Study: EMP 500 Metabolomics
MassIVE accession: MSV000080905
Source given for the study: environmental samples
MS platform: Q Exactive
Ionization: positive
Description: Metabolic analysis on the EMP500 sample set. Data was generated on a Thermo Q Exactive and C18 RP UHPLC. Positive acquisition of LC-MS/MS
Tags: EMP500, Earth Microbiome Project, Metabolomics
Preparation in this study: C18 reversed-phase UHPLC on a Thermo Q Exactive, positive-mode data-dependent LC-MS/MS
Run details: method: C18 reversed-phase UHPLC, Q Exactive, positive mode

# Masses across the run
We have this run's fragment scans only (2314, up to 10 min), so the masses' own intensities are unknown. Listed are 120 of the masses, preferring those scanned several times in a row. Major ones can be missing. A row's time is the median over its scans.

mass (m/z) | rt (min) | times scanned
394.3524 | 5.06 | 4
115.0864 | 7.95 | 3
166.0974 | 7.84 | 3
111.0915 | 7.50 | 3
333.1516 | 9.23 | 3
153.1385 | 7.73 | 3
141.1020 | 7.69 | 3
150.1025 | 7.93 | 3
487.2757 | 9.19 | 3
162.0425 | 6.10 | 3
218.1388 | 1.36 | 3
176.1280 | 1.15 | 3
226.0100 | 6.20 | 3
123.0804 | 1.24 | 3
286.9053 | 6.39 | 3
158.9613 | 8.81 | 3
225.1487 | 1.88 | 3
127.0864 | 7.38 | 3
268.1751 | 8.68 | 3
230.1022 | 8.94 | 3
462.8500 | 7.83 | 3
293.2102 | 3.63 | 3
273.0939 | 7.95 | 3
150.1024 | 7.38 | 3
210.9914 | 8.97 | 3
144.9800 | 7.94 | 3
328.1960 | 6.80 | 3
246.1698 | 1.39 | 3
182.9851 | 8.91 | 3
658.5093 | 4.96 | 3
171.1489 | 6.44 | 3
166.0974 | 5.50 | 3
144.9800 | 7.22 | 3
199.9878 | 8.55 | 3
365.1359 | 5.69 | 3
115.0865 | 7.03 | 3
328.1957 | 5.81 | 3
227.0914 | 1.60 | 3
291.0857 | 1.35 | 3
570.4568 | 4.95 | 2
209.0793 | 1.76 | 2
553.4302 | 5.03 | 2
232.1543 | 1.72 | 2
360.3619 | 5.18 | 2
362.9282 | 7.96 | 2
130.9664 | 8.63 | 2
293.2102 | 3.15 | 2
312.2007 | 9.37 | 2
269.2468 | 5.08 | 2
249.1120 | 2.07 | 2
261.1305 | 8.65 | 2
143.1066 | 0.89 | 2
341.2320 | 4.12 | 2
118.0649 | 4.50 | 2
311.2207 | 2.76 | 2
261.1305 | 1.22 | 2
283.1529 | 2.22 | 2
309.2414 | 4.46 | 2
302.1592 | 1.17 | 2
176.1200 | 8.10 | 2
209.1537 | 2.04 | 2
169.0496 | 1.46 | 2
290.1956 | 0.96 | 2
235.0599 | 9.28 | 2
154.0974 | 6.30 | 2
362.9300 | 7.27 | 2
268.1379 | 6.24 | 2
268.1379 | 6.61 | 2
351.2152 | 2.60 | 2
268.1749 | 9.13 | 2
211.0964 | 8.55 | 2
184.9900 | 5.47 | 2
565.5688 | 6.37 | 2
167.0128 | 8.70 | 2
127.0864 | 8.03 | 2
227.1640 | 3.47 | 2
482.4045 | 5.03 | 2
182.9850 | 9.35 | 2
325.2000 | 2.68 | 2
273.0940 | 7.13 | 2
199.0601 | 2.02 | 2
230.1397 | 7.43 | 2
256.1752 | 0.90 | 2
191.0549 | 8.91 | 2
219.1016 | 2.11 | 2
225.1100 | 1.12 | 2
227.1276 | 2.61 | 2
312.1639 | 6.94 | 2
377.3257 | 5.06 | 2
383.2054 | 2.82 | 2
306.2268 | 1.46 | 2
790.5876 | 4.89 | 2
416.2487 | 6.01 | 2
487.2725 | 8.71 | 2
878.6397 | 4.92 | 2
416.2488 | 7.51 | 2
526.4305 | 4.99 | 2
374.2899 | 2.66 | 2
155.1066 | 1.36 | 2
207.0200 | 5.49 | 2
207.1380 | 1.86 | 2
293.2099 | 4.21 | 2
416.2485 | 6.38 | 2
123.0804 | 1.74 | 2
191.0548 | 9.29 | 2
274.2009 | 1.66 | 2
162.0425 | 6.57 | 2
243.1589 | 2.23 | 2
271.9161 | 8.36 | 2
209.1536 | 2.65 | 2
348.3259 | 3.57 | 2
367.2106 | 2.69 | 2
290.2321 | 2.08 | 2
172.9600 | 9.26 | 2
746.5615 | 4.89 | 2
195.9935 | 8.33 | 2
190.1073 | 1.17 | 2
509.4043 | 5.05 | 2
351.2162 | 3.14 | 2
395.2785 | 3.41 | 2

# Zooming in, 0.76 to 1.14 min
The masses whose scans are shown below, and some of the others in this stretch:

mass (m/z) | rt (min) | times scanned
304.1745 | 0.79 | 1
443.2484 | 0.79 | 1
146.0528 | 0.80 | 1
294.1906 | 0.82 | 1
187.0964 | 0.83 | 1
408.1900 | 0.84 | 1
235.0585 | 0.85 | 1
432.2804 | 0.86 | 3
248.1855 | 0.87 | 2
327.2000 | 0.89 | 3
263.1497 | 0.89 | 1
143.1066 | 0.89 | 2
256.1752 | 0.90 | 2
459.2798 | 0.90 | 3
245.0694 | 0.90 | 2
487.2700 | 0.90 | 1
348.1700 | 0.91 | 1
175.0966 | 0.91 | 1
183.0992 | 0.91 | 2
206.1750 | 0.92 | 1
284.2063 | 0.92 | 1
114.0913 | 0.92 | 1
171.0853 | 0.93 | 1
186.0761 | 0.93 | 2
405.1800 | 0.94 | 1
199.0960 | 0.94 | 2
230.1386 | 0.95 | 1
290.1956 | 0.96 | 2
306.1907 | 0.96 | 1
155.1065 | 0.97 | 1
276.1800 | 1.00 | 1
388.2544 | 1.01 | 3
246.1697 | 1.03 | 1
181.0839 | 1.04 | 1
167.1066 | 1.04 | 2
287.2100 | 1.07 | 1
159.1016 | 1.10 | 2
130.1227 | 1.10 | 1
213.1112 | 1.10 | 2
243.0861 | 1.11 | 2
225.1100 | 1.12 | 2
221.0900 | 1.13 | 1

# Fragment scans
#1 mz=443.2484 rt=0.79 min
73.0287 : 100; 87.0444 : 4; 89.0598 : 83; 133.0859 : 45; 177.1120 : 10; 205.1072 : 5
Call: C19H39O11+; most likely C19H38O11 as [M+H]+. No structure assigned.
Candidates for C19H38O11 [M+H]+, with the chance of each:
- 0.17 O=COCCOCCOCCOCCOCCOCCOCCOCCOCCO (in silico)
- 0.05 O=C(O)CCOCCOCCOCCOCCOCCOCCOCCOCCO
- 0.78 none of these
Peak assignments:
- 73.0287 = C3H5O2+
- 87.0444 = C4H7O2+
- 89.0598 = C4H9O2+
- 133.0859 = C6H13O3+
- 177.1120 = C8H17O4+
- 205.1072 = C9H17O5+

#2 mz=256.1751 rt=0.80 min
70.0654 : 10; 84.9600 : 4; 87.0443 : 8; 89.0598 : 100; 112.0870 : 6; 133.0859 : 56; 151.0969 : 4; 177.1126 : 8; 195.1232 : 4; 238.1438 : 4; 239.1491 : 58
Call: Likely pentaethylene glycol, OCCOCCOCCOCCOCCO (C10H22O6, [M+NH4]+).
Candidates for C10H22O6 [M+NH4]+, with the chance of each:
- 0.89 pentaethylene glycol, OCCOCCOCCOCCOCCO
- 0.11 none of these
Peak assignments:
- 87.0443 = C4H7O2+
- 89.0598 = C4H9O2+ (*CCOCCO)
- 133.0859 = C6H13O3+ (*CCOCCOCCO)
- 151.0969 = C6H15O4+ (*OCCOCCOCCO)
- 177.1126 = C8H17O4+ (*CCOCCOCCOCCO)
- 195.1232 = C8H19O5+ (*OCCOCCOCCOCCO)
- 239.1491 = C10H23O6+ (loss of NH3)

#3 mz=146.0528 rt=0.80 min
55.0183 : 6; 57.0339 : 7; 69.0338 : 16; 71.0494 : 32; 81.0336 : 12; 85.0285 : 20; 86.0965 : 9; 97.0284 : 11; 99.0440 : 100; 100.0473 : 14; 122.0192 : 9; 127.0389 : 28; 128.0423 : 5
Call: Composition C6H9O4+; not identified further. What was isolated is the M+1 isotope of that ion.

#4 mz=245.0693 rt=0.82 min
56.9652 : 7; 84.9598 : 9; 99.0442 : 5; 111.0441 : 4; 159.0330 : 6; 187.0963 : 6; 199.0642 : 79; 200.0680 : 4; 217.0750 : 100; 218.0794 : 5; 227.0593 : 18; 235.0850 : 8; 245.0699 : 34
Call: Reads as metal adduct ion.

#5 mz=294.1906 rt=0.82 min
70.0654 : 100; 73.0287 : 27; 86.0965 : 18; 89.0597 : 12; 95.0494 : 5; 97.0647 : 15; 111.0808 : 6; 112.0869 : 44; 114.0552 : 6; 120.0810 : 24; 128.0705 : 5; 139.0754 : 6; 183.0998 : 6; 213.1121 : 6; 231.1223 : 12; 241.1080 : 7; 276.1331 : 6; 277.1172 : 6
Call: By mass alone: 120.0810 C8H10N+, 111.0808 C7H11O+, 95.0494 C6H7O+, 89.0597 C4H9O2+, 86.0965 C5H12N+, 73.0287 C3H5O2+, 70.0654 C4H8N+. Often a marker: 120.0810 (phenylalanine immonium), 86.0965 (leucine or isoleucine immonium), 70.0654 (proline immonium); isomers are possible.

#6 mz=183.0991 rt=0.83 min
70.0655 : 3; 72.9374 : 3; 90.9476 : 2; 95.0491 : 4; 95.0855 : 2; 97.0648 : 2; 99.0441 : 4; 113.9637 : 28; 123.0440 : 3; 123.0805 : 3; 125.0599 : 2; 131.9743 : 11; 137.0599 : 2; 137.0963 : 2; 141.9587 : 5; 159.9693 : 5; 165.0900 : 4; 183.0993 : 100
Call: Best ion formula, uncertain: C6H11N6O+. This scan alone may not settle the call.

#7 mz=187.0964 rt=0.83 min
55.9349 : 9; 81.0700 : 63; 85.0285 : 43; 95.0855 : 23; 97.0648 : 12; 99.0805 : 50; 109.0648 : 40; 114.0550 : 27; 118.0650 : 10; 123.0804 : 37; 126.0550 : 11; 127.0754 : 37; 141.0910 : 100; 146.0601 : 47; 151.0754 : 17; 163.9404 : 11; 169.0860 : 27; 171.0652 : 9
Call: C9H15O4+; most likely C9H14O4 as [M+H]+. No structure assigned.
Peak assignments:
- 81.0700 = C6H9+
- 85.0285 = C4H5O2+
- 95.0855 = C7H11+ (loss of C2H4O4)
- 97.0648 = C6H9O+ (loss of C3H6O3)
- 99.0805 = C6H11O+ (loss of C3H4O3)
- 109.0648 = C7H9O+ (loss of C2H6O3)
- 123.0804 = C8H11O+ (loss of CH2O2 + H2O)
- 127.0754 = C7H11O2+ (loss of C2H4O2)
- 141.0910 = C8H13O2+ (loss of CH2O2)
- 151.0754 = C9H11O2+ (loss of 2 H2O)
- 169.0860 = C9H13O3+ (loss of H2O)
- 171.0652 = C8H11O4+ (loss of CH4)

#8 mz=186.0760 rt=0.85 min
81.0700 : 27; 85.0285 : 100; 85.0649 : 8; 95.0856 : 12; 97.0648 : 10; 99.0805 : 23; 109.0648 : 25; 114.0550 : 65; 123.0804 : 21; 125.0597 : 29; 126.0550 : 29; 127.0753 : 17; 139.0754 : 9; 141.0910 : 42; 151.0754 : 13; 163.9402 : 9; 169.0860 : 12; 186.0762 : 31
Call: Best ion formula, uncertain: C8H12NO4+.
Peak assignments:
- 81.0700 = C6H9+
- 85.0285 = C4H5O2+
- 85.0649 = C5H9O+
- 95.0856 = C7H11+ (loss of CHNO4)
- 97.0648 = C6H9O+ (loss of C2H3NO3)
- 99.0805 = C6H11O+ (loss of C2HNO3)
- 109.0648 = C7H9O+ (loss of CH3NO3)
- 114.0550 = C5H8NO2+ (loss of C3H4O2)
- 125.0597 = C7H9O2+ (loss of CH3NO2)
- 126.0550 = C6H8NO2+ (loss of C2H4O2)
- 127.0753 = C7H11O2+ (loss of CHNO2)
- 186.0762 = precursor

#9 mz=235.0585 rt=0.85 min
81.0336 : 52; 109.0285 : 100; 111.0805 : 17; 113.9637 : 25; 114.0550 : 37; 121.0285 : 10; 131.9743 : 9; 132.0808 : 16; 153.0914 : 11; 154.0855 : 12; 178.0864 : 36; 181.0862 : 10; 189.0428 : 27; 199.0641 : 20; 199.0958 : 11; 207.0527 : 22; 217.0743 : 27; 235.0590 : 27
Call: Composition C12H11O5+; not identified further. This scan alone may not settle the call. Some main peaks are unassigned, so the spectrum may be mixed.

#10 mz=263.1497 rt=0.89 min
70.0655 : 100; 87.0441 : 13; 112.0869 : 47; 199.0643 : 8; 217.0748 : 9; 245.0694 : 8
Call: Tentative formulas, best first: C13H19N4O2+ 0.48. By mass alone: 87.0441 C4H7O2+, 70.0655 C4H8N+. Often a marker: 70.0655 (proline immonium); isomers are possible.

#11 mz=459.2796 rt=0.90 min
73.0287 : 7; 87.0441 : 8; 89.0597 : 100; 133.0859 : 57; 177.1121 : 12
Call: Tentatively decaethylene glycol, OCCOCCOCCOCCOCCOCCOCCOCCOCCOCCO (C20H42O11, [M+H]+). Likely class: Organooxygen compounds.
Candidates for C20H42O11 [M+H]+, with the chance of each:
- 0.67 decaethylene glycol, OCCOCCOCCOCCOCCOCCOCCOCCOCCOCCO
- 0.33 none of these
Peak assignments:
- 73.0287 = C3H5O2+
- 87.0441 = C4H7O2+
- 89.0597 = C4H9O2+
- 133.0859 = C6H13O3+
- 177.1121 = C8H17O4+

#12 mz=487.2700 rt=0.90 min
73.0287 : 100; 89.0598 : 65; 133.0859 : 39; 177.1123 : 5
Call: Tentative formulas, best first: C28H39O7+ 0.55. By mass alone: 89.0598 C4H9O2+, 73.0287 C3H5O2+. Often a marker: 89.0598 (polyethylene glycol unit); isomers are possible.

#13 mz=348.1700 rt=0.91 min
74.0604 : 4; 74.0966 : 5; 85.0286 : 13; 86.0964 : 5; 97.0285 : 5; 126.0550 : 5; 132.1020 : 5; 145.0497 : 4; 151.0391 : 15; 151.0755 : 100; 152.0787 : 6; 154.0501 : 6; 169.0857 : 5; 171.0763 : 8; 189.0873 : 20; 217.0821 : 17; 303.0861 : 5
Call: By mass alone: 171.0763 C7H11N2O3+, 154.0501 C7H8NO3+, 86.0964 C5H12N+, 85.0286 C4H5O2+, 74.0966 C4H12N+.

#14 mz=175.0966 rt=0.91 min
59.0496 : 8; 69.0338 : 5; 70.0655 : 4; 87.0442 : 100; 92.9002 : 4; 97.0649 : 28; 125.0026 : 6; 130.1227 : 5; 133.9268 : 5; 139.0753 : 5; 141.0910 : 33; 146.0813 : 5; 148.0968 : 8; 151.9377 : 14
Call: C8H15O4+; most likely C8H14O4 as [M+H]+. No structure assigned.
Peak assignments:
- 59.0496 = C3H7O+
- 69.0338 = C4H5O+
- 87.0442 = C4H7O2+ (loss of C4H8O2)
- 97.0649 = C6H9O+ (loss of C2H6O3)
- 139.0753 = C8H11O2+ (loss of 2 H2O)

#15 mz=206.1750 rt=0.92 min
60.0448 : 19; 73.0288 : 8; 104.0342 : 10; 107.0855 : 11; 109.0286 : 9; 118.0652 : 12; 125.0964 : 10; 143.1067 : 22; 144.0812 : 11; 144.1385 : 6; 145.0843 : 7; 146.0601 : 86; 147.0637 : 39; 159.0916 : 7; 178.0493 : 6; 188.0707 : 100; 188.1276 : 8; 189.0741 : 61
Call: Best ion formula, uncertain: C10H24NO3+. This scan alone may not settle the call. Some main peaks are unassigned, so the spectrum may be mixed.

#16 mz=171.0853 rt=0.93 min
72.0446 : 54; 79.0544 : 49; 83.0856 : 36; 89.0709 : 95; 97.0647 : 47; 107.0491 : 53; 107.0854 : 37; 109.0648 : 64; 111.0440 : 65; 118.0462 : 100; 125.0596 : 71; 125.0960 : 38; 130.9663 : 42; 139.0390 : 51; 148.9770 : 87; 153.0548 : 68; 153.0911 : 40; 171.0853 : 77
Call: By mass alone: 107.0854 C8H11+, 89.0709 C3H9N2O+, 83.0856 C6H11+, 79.0544 C6H7+, 72.0446 C3H6NO+.

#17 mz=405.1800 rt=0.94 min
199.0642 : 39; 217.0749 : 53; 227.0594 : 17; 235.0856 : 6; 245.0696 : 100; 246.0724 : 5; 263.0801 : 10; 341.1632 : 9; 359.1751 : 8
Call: Tentative formulas, best first: C16H29N4O6S+ 0.28.

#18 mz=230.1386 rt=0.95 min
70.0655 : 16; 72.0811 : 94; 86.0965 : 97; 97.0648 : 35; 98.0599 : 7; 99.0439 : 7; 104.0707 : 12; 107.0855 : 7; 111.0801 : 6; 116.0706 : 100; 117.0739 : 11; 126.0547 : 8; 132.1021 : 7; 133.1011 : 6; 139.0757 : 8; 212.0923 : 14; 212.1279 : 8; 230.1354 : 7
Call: Composition C11H20NO4+; not identified further.
Peak assignments:
- 70.0655 = C4H8N+
- 72.0811 = C4H10N+
- 86.0965 = C5H12N+
- 97.0648 = C6H9O+
- 98.0599 = C5H8NO+
- 99.0439 = C5H7O2+
- 104.0707 = C4H10NO2+
- 107.0855 = C8H11+
- 111.0801 = C7H11O+
- 116.0706 = C5H10NO2+
- 126.0547 = C6H8NO2+
- 132.1021 = C6H14NO2+ (loss of C5H6O2)
- 133.1011 = C10H13+
- 139.0757 = C8H11O2+ (loss of C3H9NO2)
- 212.1279 = C11H18NO3+ (loss of H2O)

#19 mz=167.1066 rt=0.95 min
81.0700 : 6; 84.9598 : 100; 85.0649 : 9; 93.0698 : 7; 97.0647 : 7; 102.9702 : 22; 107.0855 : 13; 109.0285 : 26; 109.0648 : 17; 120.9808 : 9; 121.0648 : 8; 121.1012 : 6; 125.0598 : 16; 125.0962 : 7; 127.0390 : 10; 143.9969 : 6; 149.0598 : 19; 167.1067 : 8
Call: C10H15O2+; most likely C10H14O2 as [M+H]+. No structure assigned. Some main peaks are unassigned, so the spectrum may be mixed.

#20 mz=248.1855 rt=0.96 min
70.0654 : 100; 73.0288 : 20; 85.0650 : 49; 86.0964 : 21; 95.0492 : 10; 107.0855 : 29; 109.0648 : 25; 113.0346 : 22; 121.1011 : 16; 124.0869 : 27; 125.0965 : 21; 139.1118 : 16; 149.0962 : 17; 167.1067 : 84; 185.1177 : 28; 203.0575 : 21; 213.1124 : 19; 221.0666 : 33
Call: Best ion formula, uncertain: C12H26NO4+.
Peak assignments:
- 73.0288 = C3H5O2+
- 85.0650 = C5H9O+
- 95.0492 = C6H7O+
- 107.0855 = C8H11+
- 109.0648 = C7H9O+
- 121.1011 = C9H13+
- 125.0965 = C8H13O+
- 139.1118 = C9H15O+
- 149.0962 = C10H13O+
- 167.1067 = C10H15O2+
- 185.1177 = C10H17O3+

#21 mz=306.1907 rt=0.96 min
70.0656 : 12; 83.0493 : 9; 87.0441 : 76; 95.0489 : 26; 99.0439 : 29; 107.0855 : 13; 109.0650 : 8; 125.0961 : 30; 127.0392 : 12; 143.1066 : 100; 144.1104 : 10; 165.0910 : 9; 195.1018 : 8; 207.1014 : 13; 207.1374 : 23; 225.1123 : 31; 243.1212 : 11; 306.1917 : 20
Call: C14H28NO6+; most likely C14H24O6 as [M+NH4]+. No structure assigned.
Peak assignments:
- 83.0493 = C5H7O+
- 87.0441 = C4H7O2+
- 95.0489 = C6H7O+
- 99.0439 = C5H7O2+
- 107.0855 = C8H11+
- 109.0650 = C7H9O+
- 125.0961 = C8H13O+
- 127.0392 = C6H7O3+
- 143.1066 = C8H15O2+
- 165.0910 = C10H13O2+
- 195.1018 = C11H15O3+
- 207.1014 = C12H15O3+
- 207.1374 = C13H19O2+
- 225.1123 = C12H17O4+
- 243.1212 = C12H19O5+
- 306.1917 = precursor

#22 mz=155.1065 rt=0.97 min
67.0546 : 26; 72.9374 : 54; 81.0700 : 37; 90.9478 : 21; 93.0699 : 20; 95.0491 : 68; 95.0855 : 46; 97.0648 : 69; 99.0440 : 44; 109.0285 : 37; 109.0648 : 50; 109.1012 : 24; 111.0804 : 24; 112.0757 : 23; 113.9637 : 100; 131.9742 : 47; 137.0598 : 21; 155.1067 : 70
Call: C9H15O2+; most likely C9H14O2 as [M+H]+. No structure assigned.
Peak assignments:
- 67.0546 = C5H7+ (loss of C4H8O2)
- 81.0700 = C6H9+ (loss of C3H6O2)
- 93.0699 = C7H9+ (loss of C2H6O2)
- 95.0491 = C6H7O+ (loss of C3H8O)
- 95.0855 = C7H11+ (loss of C2H4O2)
- 97.0648 = C6H9O+ (loss of C3H6O)
- 99.0440 = C5H7O2+ (loss of C4H8)
- 109.0648 = C7H9O+ (loss of C2H6O)
- 109.1012 = C8H13+ (loss of CH2O2)
- 111.0804 = C7H11O+ (loss of C2H4O)
- 155.1067 = precursor

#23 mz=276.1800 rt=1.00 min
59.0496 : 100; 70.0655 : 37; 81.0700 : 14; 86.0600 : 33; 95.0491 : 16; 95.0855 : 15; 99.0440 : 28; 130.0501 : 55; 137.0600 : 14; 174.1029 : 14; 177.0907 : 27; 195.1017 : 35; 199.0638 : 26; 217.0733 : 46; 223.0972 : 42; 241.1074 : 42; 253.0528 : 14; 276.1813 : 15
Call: Best ion formula, uncertain: C13H26NO5+.
Peak assignments:
- 59.0496 = C3H7O+
- 81.0700 = C6H9+
- 95.0491 = C6H7O+
- 95.0855 = C7H11+
- 99.0440 = C5H7O2+
- 137.0600 = C8H9O2+
- 174.1029 = C12H14O+•
- 177.0907 = C11H13O2+
- 195.1017 = C11H15O3+
- 276.1813 = precursor

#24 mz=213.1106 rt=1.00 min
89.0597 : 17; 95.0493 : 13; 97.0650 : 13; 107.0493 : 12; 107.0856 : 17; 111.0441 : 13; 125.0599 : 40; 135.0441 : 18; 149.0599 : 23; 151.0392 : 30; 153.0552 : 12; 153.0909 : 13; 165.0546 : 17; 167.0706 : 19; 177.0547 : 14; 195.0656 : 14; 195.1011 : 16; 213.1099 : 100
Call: Precursor loses H2O to 195.1011. By mass alone: 153.0552 C8H9O3+, 125.0599 C7H9O2+, 107.0856 C8H11+, 107.0493 C7H7O+, 97.0650 C6H9O+, 89.0597 C4H9O2+. Often a marker: 89.0597 (polyethylene glycol unit); isomers are possible.

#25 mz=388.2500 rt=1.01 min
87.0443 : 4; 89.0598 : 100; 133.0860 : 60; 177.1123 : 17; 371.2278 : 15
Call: Tentative formulas, best first: C20H38NO4S+ 0.26. By mass alone: 89.0598 C4H9O2+. Often a marker: 89.0598 (polyethylene glycol unit); isomers are possible.

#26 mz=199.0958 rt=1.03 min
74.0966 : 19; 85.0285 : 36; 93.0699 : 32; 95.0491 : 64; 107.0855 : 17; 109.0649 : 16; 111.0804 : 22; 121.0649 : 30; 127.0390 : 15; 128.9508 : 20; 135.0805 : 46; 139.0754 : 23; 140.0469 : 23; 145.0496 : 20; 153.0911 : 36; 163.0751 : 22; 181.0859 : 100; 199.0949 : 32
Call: C10H15O4+ fits the precursor's mass; [M+H]+ of C10H14O4. Structure not assigned.
Peak assignments:
- 85.0285 = C4H5O2+
- 93.0699 = C7H9+
- 95.0491 = C6H7O+
- 107.0855 = C8H11+ (loss of C2H4O4)
- 109.0649 = C7H9O+ (loss of C3H6O3)
- 111.0804 = C7H11O+ (loss of C3H4O3)
- 121.0649 = C8H9O+ (loss of C2H6O3)
- 127.0390 = C6H7O3+ (loss of C4H8O)
- 135.0805 = C9H11O+ (loss of CH2O2 + H2O)
- 139.0754 = C8H11O2+ (loss of C2H4O2)
- 140.0469 = C7H8O3+•
- 145.0496 = C6H9O4+ (loss of C4H6)
- 153.0911 = C9H13O2+ (loss of CH2O2)
- 163.0751 = C10H11O2+ (loss of 2 H2O)
- 181.0859 = C10H13O3+ (loss of H2O)
- 199.0949 = precursor

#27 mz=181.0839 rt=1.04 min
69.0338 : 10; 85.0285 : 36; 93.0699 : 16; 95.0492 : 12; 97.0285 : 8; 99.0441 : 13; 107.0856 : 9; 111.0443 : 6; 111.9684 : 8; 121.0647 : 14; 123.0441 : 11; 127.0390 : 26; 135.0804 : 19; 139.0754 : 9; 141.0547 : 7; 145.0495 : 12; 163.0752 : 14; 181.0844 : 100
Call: By mass alone: 111.0443 C6H7O2+, 93.0699 C7H9+, 85.0285 C4H5O2+, 69.0338 C4H5O+.

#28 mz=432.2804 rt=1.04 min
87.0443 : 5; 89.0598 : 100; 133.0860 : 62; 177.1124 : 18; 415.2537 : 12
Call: Likely Nonaethylene glycol, OCCOCCOCCOCCOCCOCCOCCOCCOCCO (C18H38O10, [M+NH4]+).
Candidates for C18H38O10 [M+NH4]+, with the chance of each:
- 0.88 Nonaethylene glycol, OCCOCCOCCOCCOCCOCCOCCOCCOCCO
- 0.12 none of these
Peak assignments:
- 87.0443 = C4H7O2+
- 89.0598 = C4H9O2+ (*CCOCCO)
- 133.0860 = C6H13O3+ (*CCOCCOCCO)
- 177.1124 = C8H17O4+ (*CCOCCOCCOCCO)
- 415.2537 = C18H39O10+ (loss of NH3)

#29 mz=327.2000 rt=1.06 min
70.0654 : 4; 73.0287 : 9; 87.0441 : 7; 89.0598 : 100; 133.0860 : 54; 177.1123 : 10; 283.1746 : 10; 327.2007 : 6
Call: Likely heptaethylene glycol, OCCOCCOCCOCCOCCOCCOCCO (C14H30O8, [M+H]+).
Candidates for C14H30O8 [M+H]+, with the chance of each:
- 0.74 heptaethylene glycol, OCCOCCOCCOCCOCCOCCOCCO
- 0.26 none of these
Peak assignments:
- 73.0287 = C3H5O2+
- 87.0441 = C4H7O2+
- 89.0598 = C4H9O2+ (*CCOCCO)
- 133.0860 = C6H13O3+ (*CCOCCOCCO)
- 177.1123 = C8H17O4+ (*CCOCCOCCOCCO)
- 283.1746 = C12H27O7+ (loss of C2H4O)
- 327.2007 = precursor

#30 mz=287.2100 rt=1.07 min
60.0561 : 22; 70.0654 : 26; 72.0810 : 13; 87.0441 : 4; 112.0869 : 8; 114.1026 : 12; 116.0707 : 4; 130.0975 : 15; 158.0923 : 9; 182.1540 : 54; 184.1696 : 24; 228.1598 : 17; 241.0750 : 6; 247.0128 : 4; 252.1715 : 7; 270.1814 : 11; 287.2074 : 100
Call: C13H27N4O3+; most likely C13H26N4O3 as [M+H]+. No structure assigned.
Peak assignments:
- 70.0654 = C4H8N+
- 72.0810 = C4H10N+
- 87.0441 = C4H7O2+
- 112.0869 = C5H10N3+
- 114.1026 = C5H12N3+
- 116.0707 = C5H10NO2+
- 130.0975 = C5H12N3O+
- 158.0923 = C6H12N3O2+
- 182.1540 = C11H20NO+
- 184.1696 = C11H22NO+
- 228.1598 = C12H22NO3+ (loss of CH5N3)
- 252.1715 = C13H22N3O2+ (loss of H2O + NH3)
- 270.1814 = C13H24N3O3+ (loss of NH3)
- 287.2074 = precursor

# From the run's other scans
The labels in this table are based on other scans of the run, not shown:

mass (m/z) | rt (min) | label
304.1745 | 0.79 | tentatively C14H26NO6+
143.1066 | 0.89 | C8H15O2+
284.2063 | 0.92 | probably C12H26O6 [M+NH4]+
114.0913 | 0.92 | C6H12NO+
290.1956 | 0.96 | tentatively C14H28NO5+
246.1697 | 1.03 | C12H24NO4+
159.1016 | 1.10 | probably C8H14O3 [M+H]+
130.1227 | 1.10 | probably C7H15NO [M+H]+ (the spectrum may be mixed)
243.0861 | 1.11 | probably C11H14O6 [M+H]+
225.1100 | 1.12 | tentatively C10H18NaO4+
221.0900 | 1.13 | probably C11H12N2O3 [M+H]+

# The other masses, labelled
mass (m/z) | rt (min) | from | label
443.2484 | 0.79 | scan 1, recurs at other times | probably C19H38O11 [M+H]+ (perhaps background, or a peak's tail)
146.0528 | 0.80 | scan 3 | perhaps an isotope peak of C6H9O4+
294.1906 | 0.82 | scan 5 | unknown
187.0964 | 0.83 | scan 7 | probably C9H14O4 [M+H]+
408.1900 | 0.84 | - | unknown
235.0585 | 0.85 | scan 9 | probably C12H11O5+ (the spectrum may be mixed)
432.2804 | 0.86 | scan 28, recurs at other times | likely Nonaethylene glycol, C18H38O10 [M+NH4]+, usually a lab contaminant (perhaps background, or a peak's tail)
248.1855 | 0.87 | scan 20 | tentatively C12H26NO4+
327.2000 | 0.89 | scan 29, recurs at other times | likely heptaethylene glycol, C14H30O8 [M+H]+, usually a lab contaminant (perhaps background, or a peak's tail)
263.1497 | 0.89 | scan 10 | unknown
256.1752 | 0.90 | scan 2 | likely pentaethylene glycol, C10H22O6 [M+NH4]+, usually a lab contaminant
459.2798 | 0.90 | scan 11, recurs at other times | tentatively decaethylene glycol, C20H42O11 [M+H]+, usually a lab contaminant (perhaps background, or a peak's tail)
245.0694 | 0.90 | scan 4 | probably a metal adduct ion
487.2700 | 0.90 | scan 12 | unknown
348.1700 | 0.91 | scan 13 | unknown
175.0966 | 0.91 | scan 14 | probably C8H14O4 [M+H]+
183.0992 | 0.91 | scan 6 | tentatively C6H11N6O+
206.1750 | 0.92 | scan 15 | tentatively C10H24NO3+ (the spectrum may be mixed)
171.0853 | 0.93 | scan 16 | unknown
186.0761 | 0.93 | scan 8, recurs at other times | tentatively C8H12NO4+ (perhaps background, or a peak's tail)
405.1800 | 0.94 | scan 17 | unknown
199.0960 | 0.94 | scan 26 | probably C10H14O4 [M+H]+
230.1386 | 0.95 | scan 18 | C11H20NO4+
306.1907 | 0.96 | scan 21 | probably C14H24O6 [M+NH4]+
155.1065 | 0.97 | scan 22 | probably C9H14O2 [M+H]+
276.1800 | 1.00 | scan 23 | tentatively C13H26NO5+
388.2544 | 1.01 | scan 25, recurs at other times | unknown (perhaps background, or a peak's tail)
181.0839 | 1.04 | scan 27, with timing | probably [M+Na]+ of the molecule that gives 159.1016 (C8H14O3)
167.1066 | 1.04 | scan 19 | probably C10H14O2 [M+H]+ (the spectrum may be mixed)
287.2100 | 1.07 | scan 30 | probably C13H26N4O3 [M+H]+
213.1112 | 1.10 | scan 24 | unknown

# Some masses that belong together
- At 1.10 min, 2 masses probably come from one molecule, C8H14O3: 159.1016 [M+H]+ and 181.0839 [M+Na]+.